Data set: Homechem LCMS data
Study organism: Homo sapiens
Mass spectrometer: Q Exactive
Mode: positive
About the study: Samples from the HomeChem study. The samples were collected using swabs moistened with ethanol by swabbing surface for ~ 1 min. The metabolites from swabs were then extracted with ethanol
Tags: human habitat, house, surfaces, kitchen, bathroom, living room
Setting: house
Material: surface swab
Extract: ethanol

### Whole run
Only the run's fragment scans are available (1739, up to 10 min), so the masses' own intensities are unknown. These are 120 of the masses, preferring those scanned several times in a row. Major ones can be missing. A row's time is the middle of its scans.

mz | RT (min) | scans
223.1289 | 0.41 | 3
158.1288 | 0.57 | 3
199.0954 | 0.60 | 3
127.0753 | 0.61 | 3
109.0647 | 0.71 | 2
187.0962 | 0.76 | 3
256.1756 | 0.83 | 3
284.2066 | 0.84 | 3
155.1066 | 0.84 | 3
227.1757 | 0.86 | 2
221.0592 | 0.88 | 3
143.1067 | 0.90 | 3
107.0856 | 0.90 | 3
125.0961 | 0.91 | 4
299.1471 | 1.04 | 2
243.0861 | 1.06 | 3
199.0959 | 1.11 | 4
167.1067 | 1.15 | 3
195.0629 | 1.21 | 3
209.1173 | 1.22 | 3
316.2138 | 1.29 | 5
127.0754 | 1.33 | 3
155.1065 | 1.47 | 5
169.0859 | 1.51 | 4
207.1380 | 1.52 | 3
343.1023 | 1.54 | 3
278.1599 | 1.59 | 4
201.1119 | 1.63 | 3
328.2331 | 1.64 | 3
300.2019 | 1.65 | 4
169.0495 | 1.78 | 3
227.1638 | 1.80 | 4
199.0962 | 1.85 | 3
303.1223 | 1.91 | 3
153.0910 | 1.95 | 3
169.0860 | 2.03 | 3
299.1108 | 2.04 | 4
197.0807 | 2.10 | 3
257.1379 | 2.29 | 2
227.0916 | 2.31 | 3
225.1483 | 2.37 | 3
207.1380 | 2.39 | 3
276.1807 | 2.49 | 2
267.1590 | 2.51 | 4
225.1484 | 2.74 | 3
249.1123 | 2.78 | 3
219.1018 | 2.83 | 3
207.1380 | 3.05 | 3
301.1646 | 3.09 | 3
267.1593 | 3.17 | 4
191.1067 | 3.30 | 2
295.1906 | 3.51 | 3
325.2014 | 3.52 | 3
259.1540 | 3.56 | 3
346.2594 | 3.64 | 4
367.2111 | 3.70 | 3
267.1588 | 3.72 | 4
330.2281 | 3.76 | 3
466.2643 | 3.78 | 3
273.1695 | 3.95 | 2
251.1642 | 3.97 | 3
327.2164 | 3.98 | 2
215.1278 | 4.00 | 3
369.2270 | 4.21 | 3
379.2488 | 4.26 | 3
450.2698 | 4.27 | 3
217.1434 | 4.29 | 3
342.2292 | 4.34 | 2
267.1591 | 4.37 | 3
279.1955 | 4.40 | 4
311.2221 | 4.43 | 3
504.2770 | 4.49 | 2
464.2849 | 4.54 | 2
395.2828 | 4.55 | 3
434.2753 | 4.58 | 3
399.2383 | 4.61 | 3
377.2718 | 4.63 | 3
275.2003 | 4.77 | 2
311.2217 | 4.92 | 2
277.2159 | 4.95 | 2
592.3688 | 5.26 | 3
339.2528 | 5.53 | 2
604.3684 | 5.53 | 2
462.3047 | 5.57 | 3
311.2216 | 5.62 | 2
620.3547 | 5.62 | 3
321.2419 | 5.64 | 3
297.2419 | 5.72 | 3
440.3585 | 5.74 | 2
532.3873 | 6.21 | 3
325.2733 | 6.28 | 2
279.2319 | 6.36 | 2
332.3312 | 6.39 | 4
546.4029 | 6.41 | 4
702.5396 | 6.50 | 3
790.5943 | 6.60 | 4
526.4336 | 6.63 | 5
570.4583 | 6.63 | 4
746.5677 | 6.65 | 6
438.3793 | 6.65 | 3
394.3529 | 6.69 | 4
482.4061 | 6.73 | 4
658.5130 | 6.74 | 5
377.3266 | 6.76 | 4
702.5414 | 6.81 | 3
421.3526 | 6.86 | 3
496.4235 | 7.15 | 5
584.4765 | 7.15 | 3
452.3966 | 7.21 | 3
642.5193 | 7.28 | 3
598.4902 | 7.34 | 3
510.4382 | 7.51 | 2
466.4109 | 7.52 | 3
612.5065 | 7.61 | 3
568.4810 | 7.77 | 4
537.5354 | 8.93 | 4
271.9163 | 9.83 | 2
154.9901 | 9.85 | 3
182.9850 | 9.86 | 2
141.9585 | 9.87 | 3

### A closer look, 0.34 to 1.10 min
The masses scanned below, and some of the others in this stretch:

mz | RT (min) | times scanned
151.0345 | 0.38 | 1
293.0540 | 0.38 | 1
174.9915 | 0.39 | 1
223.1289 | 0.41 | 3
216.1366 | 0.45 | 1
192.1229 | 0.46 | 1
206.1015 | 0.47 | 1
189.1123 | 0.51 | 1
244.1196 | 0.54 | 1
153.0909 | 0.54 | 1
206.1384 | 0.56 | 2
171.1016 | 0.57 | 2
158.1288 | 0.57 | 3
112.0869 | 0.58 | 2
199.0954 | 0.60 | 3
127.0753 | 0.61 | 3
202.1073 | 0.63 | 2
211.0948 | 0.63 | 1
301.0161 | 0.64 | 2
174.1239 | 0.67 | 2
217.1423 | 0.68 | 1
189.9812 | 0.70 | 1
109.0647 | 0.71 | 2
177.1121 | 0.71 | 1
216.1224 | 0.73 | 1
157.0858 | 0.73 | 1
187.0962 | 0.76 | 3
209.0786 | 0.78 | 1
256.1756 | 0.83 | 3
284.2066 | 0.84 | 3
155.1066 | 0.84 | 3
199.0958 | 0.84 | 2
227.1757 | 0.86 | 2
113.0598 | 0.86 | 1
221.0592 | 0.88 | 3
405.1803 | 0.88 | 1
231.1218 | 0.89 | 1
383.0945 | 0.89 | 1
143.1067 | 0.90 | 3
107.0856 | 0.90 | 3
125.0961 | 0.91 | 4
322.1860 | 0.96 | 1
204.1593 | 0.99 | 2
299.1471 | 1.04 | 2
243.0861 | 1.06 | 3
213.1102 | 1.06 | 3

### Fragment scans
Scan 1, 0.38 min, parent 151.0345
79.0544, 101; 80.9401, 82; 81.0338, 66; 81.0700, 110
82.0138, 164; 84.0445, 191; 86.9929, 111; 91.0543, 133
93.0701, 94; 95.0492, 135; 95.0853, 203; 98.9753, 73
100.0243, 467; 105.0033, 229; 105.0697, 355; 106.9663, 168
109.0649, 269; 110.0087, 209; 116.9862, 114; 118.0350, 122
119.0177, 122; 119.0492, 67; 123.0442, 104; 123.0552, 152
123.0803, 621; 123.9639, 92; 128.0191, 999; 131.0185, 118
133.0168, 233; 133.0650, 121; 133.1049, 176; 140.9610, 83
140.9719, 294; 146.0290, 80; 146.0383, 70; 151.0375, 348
Fragments with one fitting formula: 91.0543 C7H7+, 84.0445 C4H6NO+. Commonly read as 84.0445 (glutamate or glutamine fragment), though other structures fit.

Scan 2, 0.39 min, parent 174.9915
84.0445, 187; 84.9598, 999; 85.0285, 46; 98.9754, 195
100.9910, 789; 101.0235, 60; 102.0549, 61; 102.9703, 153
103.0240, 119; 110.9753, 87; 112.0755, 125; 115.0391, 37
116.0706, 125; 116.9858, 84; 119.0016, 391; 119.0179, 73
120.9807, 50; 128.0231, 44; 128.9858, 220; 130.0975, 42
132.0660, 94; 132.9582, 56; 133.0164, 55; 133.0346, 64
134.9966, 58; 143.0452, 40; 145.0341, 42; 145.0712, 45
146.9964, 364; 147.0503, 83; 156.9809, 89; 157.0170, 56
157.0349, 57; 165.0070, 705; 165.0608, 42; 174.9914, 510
Reads as metal adduct ion. (p = 0.62)

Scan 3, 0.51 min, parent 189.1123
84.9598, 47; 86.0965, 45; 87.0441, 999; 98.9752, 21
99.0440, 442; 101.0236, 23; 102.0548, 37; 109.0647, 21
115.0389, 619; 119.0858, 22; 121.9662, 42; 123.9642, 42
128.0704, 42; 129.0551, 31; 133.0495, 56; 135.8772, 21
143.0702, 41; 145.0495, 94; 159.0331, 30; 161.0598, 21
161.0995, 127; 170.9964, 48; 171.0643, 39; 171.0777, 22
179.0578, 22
Likely formula C9H16O4 ([M+H]+, ion C9H17O4+). (p = 0.77).
Candidates for C9H16O4 [M+H]+, with the chance of each:
  18% Diethyl glutarate, CCOC(=O)CCCC(=O)OCC
  4% 5-butoxy-5-oxopentanoic acid, CCCCOC(=O)CCCC(=O)O
  78% other
Peaks:
  87.0441 C4H7O2+
  99.0440 C5H7O2+ (C4H10O2 lost)
  115.0389 C5H7O3+ (C4H10O lost)
  133.0495 C5H9O4+ (C4H8 lost)
  143.0702 C7H11O3+ (C2H6O lost)
  145.0495 C6H9O4+ (C3H8 lost)

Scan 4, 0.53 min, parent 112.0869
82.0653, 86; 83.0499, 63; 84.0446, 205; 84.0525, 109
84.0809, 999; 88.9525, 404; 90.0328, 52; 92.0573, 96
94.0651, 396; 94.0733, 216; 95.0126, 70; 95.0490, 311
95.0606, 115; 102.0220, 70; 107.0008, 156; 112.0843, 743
Likely formula C5H9N3 ([M+H]+, ion C5H10N3+).

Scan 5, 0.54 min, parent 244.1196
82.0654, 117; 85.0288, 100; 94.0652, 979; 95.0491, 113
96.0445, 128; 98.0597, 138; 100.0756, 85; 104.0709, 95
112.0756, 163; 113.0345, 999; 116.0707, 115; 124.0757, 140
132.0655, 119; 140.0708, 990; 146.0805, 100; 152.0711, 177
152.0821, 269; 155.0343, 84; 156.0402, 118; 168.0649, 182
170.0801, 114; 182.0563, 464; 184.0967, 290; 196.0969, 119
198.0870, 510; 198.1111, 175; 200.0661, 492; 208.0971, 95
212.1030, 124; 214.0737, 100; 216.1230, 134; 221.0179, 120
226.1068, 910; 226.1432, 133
Fragments with one fitting formula: 155.0343 C7H7O4+, 152.0711 C8H10NO2+, 140.0708 C7H10NO2+, 132.0655 C5H10NO3+, 124.0757 C7H10NO+, 116.0707 C5H10NO2+, 112.0756 C6H10NO+, 104.0709 C4H10NO2+, 100.0756 C5H10NO+, 96.0445 C5H6NO+, 95.0491 C6H7O+, 94.0652 C6H8N+, 85.0288 C4H5O2+, 82.0654 C5H8N+.

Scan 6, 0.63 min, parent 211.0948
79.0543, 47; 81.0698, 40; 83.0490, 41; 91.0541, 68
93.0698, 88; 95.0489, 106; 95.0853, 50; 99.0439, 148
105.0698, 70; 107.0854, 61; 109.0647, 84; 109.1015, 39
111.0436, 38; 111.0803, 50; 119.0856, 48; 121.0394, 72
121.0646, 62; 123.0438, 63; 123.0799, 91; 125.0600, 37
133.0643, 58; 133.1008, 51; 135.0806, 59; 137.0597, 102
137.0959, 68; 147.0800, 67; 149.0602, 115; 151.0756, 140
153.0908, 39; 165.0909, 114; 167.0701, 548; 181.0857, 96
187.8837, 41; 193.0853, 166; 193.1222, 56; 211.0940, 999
Tentative composition C9H16NaO4+. This scan alone may not settle the call. (p = 0.83).
Peaks:
  79.0543 C6H7+
  81.0698 C6H9+
  83.0490 C5H7O+
  91.0541 C7H7+
  93.0698 C7H9+
  95.0489 C6H7O+
  95.0853 C7H11+
  99.0439 C5H7O2+
  105.0698 C8H9+
  107.0854 C8H11+
  109.0647 C7H9O+
  109.1015 C8H13+
  111.0436 C6H7O2+
  111.0803 C7H11O+
  119.0856 C9H11+
  121.0646 C8H9O+
  123.0438 C7H7O2+
  123.0799 C8H11O+
  125.0600 C7H9O2+
  133.0643 C9H9O+
  137.0597 C8H9O2+
  137.0959 C9H13O+
  151.0756 C9H11O2+
  153.0908 C9H13O2+
  211.0940 precursor

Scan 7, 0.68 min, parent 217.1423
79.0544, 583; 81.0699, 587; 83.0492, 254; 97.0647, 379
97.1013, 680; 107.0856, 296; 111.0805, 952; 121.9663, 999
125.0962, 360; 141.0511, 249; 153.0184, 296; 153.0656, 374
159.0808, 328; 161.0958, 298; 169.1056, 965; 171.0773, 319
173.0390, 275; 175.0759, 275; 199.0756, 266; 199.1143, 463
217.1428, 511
Ion formula C11H21O4+; adduct and structure open. This scan alone may not settle the call.

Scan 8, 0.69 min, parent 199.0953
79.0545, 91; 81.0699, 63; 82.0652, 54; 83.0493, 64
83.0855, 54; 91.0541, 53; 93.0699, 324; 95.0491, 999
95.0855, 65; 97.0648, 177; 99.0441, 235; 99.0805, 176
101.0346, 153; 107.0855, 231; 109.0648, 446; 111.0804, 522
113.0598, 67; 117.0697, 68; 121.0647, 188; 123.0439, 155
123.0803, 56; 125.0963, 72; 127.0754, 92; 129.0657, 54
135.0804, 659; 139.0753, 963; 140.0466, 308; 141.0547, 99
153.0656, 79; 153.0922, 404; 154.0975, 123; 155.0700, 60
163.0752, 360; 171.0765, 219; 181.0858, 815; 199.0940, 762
Mass differences fit H2O to 181.0858, 2 H2O to 163.0752, C2H4O2 to 139.0753. Fragments with one fitting formula: 171.0765 C7H11N2O3+, 141.0547 C7H9O3+, 129.0657 C5H9N2O2+, 127.0754 C7H11O2+, 123.0803 C8H11O+, 121.0647 C8H9O+, 113.0598 C6H9O2+, 111.0804 C7H11O+, 109.0648 C7H9O+, 107.0855 C8H11+, 99.0805 C6H11O+, 99.0441 C5H7O2+, 97.0648 C6H9O+, 95.0855 C7H11+, 95.0491 C6H7O+, 93.0699 C7H9+, 91.0541 C7H7+, 83.0855 C6H11+, 83.0493 C5H7O+, 82.0652 C5H8N+, 81.0699 C6H9+, 79.0545 C6H7+.

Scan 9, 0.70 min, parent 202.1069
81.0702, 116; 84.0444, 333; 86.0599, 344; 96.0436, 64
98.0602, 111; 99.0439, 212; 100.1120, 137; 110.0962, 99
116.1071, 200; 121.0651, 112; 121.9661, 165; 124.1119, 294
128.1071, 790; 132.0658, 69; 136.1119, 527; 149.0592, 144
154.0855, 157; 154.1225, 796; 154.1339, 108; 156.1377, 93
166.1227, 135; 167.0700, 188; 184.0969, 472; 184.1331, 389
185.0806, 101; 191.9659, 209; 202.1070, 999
Ion formula C9H16NO4+; adduct and structure open. This scan alone may not settle the call. (p = 0.95).
Peaks:
  81.0702 C6H9+
  84.0444 C4H6NO+
  86.0599 C4H8NO+
  96.0436 C5H6NO+
  98.0602 C5H8NO+
  99.0439 C5H7O2+
  100.1120 C6H14N+
  110.0962 C7H12N+ (C2H4O4 lost)
  116.1071 C6H14NO+ (C3H2O3 lost)
  121.0651 C8H9O+
  124.1119 C8H14N+ (CH2O4 lost)
  128.1071 C7H14NO+ (C2H2O3 lost)
  132.0658 C5H10NO3+ (C4H6O lost)
  149.0592 C9H9O2+ (2 H2O + NH3 lost)
  154.0855 C8H12NO2+ (CH4O2 lost)
  167.0700 C9H11O3+ (H2O + NH3 lost)
  184.0969 C9H14NO3+ (H2O lost)
  185.0806 C9H13O4+ (NH3 lost)
  202.1070 precursor

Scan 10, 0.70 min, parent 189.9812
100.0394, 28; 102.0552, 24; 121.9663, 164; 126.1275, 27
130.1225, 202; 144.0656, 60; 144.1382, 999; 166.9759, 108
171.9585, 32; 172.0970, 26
No confident match or formula.

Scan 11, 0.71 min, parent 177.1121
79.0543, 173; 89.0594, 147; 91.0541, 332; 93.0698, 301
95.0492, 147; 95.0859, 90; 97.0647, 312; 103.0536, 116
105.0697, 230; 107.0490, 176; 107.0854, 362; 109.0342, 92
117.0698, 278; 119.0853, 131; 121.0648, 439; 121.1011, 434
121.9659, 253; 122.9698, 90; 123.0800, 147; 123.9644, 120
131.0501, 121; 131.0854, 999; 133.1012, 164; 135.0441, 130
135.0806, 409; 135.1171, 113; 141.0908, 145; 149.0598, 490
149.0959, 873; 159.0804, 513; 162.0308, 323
Likely formula C8H16O4 ([M+H]+, ion C8H17O4+).

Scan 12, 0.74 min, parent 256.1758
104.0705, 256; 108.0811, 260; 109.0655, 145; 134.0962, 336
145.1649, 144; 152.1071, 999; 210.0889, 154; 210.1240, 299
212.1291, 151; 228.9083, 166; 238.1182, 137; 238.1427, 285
Tentative composition C10H26NO6+. Another ion of the same compound would help confirm this. (p = 0.90).
Peaks:
  109.0655 C7H9O+
  152.1071 C9H14NO+

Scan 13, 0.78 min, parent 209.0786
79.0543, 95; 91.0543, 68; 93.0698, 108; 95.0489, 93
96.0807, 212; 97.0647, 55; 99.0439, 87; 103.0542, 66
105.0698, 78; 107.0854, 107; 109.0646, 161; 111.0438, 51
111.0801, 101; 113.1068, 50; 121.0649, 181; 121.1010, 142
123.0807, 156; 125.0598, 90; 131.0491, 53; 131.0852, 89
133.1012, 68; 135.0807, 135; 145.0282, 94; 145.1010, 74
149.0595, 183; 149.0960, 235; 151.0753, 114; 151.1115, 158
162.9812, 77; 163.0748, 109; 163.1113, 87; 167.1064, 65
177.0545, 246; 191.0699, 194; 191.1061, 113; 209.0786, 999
Likely formula C9H14O4 ([M+Na]+, ion C9H14NaO4+). Another ion of the same compound would help confirm this. (p = 0.89).
Peaks:
  79.0543 C6H7+
  91.0543 C7H7+
  93.0698 C7H9+
  95.0489 C6H7O+
  97.0647 C6H9O+
  99.0439 C5H7O2+
  103.0542 C8H7+
  105.0698 C8H9+
  107.0854 C8H11+
  109.0646 C7H9O+
  111.0438 C6H7O2+ (C3H7NaO2 lost)
  111.0801 C7H11O+ (C2H3NaO3 lost)
  121.0649 C8H9O+
  123.0807 C8H11O+ (CH3NaO3 lost)
  125.0598 C7H9O2+ (C2H5NaO2 lost)
  131.0491 C9H7O+
  149.0595 C9H9O2+
  151.0753 C9H11O2+
  209.0786 precursor

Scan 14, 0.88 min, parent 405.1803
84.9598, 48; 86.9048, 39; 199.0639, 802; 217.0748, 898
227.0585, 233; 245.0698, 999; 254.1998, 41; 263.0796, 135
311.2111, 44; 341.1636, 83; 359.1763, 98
Formula candidates: C16H29N4O6S+, score 0.32; C21H26FN2O5+, score 0.08.

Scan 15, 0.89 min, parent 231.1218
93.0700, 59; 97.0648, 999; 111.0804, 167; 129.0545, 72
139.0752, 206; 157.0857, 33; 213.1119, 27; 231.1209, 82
Formula candidates: C11H19O5+, score 0.87. If right, neutral C11H18O5, [M+H]+. Assuming C11H19O5+: peaks explained: 139.0752 C8H11O2+, 129.0545 C6H9O3+, 111.0804 C7H11O+, 97.0648 C6H9O+, 93.0700 C7H9+.

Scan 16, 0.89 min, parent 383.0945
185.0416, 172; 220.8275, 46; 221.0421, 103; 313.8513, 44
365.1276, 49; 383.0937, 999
Likely formula C15H20O10 ([M+Na]+, ion C15H20NaO10+). (p = 0.76).
Candidates for C15H20O10 [M+Na]+, with the chance of each:
  15% Glucosyringic acid, COc1cc(C(=O)O)cc(OC)c1OC1OC(CO)C(O)C(O)C1O
  9% COc1cc(C(=O)OC2OC(CO)C(O)C(O)C2O)cc(O)c1OC
  8% Benzoic acid + 1O, 2MeO, O-Hex, COc1cc(C(=O)OC2OC(CO)C(O)C(O)C2O)cc(OC)c1O
  7% COc1cc(C(=O)O)cc(CO)c1OC1OC(CO)C(O)C(O)C1O
  61% other
Peaks:
  185.0416 C6H10NaO5+
  221.0421 C9H10NaO5+
  383.0937 precursor

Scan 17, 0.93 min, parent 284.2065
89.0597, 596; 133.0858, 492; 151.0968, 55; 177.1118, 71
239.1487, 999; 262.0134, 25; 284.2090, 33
Tentatively 3,6,9,12,15-Pentaoxaheptadecan-1-ol, CCOCCOCCOCCOCCOCCO (C12H26O6, [M+NH4]+). (p = 0.55).
Candidates for C12H26O6 [M+NH4]+, with the chance of each:
  55% 3,6,9,12,15-Pentaoxaheptadecan-1-ol, CCOCCOCCOCCOCCOCCO
  45% other
Peaks:
  89.0597 C4H9O2+
  133.0858 C6H13O3+
  151.0968 C6H15O4+
  239.1487 C10H23O6+ (C2H7N lost)
  284.2090 precursor

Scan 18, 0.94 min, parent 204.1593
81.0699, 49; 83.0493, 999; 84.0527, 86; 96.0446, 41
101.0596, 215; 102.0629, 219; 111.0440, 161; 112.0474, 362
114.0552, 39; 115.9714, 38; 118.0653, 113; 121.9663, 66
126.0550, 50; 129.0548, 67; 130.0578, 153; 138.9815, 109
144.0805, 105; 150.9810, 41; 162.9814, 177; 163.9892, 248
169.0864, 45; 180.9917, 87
Likely formula C10H18O3 ([M+NH4]+, ion C10H22NO3+).

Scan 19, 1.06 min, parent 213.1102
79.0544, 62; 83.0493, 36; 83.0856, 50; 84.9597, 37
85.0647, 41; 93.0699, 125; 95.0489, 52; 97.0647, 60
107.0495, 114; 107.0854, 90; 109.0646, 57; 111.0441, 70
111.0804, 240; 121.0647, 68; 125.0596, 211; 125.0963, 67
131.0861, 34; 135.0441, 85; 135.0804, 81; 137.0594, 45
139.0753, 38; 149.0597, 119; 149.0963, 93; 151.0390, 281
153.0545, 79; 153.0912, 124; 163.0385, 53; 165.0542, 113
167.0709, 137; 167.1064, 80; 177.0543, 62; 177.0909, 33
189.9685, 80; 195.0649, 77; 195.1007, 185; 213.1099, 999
Likely formula C9H18O4 ([M+Na]+, ion C9H18NaO4+). This scan alone may not settle the call. (p = 0.74).
Peaks:
  79.0544 C6H7+
  83.0493 C5H7O+
  83.0856 C6H11+
  85.0647 C5H9O+
  93.0699 C7H9+
  95.0489 C6H7O+
  97.0647 C6H9O+
  107.0495 C7H7O+
  107.0854 C8H11+
  109.0646 C7H9O+
  111.0441 C6H7O2+
  111.0804 C7H11O+
  121.0647 C8H9O+
  125.0596 C7H9O2+
  139.0753 C8H11O2+
  153.0912 C9H13O2+
  213.1099 precursor

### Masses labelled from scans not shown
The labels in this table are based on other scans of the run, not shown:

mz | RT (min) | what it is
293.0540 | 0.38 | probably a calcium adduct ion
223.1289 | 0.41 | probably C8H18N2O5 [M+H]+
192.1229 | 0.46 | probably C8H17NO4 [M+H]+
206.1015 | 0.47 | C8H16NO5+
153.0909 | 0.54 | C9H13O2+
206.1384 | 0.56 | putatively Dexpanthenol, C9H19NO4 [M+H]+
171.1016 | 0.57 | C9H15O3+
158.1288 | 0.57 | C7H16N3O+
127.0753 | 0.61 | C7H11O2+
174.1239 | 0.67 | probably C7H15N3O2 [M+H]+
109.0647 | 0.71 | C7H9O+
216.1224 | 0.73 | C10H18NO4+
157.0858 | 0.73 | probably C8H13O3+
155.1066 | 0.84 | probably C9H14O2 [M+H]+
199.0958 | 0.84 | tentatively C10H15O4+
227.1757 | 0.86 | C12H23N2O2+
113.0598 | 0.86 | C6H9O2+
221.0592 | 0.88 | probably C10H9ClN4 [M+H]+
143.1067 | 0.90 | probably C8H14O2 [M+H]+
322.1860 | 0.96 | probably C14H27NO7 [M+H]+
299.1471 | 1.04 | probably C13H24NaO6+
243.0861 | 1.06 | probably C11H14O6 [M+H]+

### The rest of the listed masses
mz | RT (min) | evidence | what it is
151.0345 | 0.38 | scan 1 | not assigned
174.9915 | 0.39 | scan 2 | probably a metal adduct ion
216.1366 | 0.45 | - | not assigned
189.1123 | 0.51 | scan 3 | probably C9H16O4 [M+H]+
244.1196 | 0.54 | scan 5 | not assigned
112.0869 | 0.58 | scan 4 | probably C5H9N3 [M+H]+
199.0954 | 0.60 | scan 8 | not assigned
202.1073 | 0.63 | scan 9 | probably C9H16NO4+
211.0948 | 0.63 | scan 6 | tentatively C9H16NaO4+
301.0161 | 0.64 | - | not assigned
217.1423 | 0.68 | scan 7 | probably C11H21O4+
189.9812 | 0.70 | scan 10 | not assigned
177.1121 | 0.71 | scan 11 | probably C8H16O4 [M+H]+
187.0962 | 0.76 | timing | probably [M+H]+ of the molecule that gives 209.0786 (C9H14O4)
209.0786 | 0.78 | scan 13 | probably C9H14O4 [M+Na]+
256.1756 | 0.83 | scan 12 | tentatively C10H26NO6+
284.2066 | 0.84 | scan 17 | tentatively 3,6,9,12,15-Pentaoxaheptadecan-1-ol, C12H26O6 [M+NH4]+, usually a lab contaminant
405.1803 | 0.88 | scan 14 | not assigned
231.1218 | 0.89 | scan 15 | not assigned
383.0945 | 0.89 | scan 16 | probably C15H20O10 [M+Na]+
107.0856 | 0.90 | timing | probably [M+H-2H2O]+ of the molecule that gives 143.1067 (C8H14O2)
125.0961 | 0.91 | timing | probably [M+H-H2O]+ of the molecule that gives 143.1067 (C8H14O2)
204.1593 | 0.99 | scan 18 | probably C10H18O3 [M+NH4]+
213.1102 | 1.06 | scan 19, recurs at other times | probably C9H18O4 [M+Na]+ (perhaps background, or a peak's tail)

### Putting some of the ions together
- At 0.78 min, 2 masses probably come from one molecule, C9H14O4: 209.0786 [M+Na]+ and 187.0962 [M+H]+.
- At 0.90 min, 3 masses probably come from one molecule, C8H14O2: 143.1067 [M+H]+, 125.0961 [M+H-H2O]+ and 107.0856 [M+H-2H2O]+.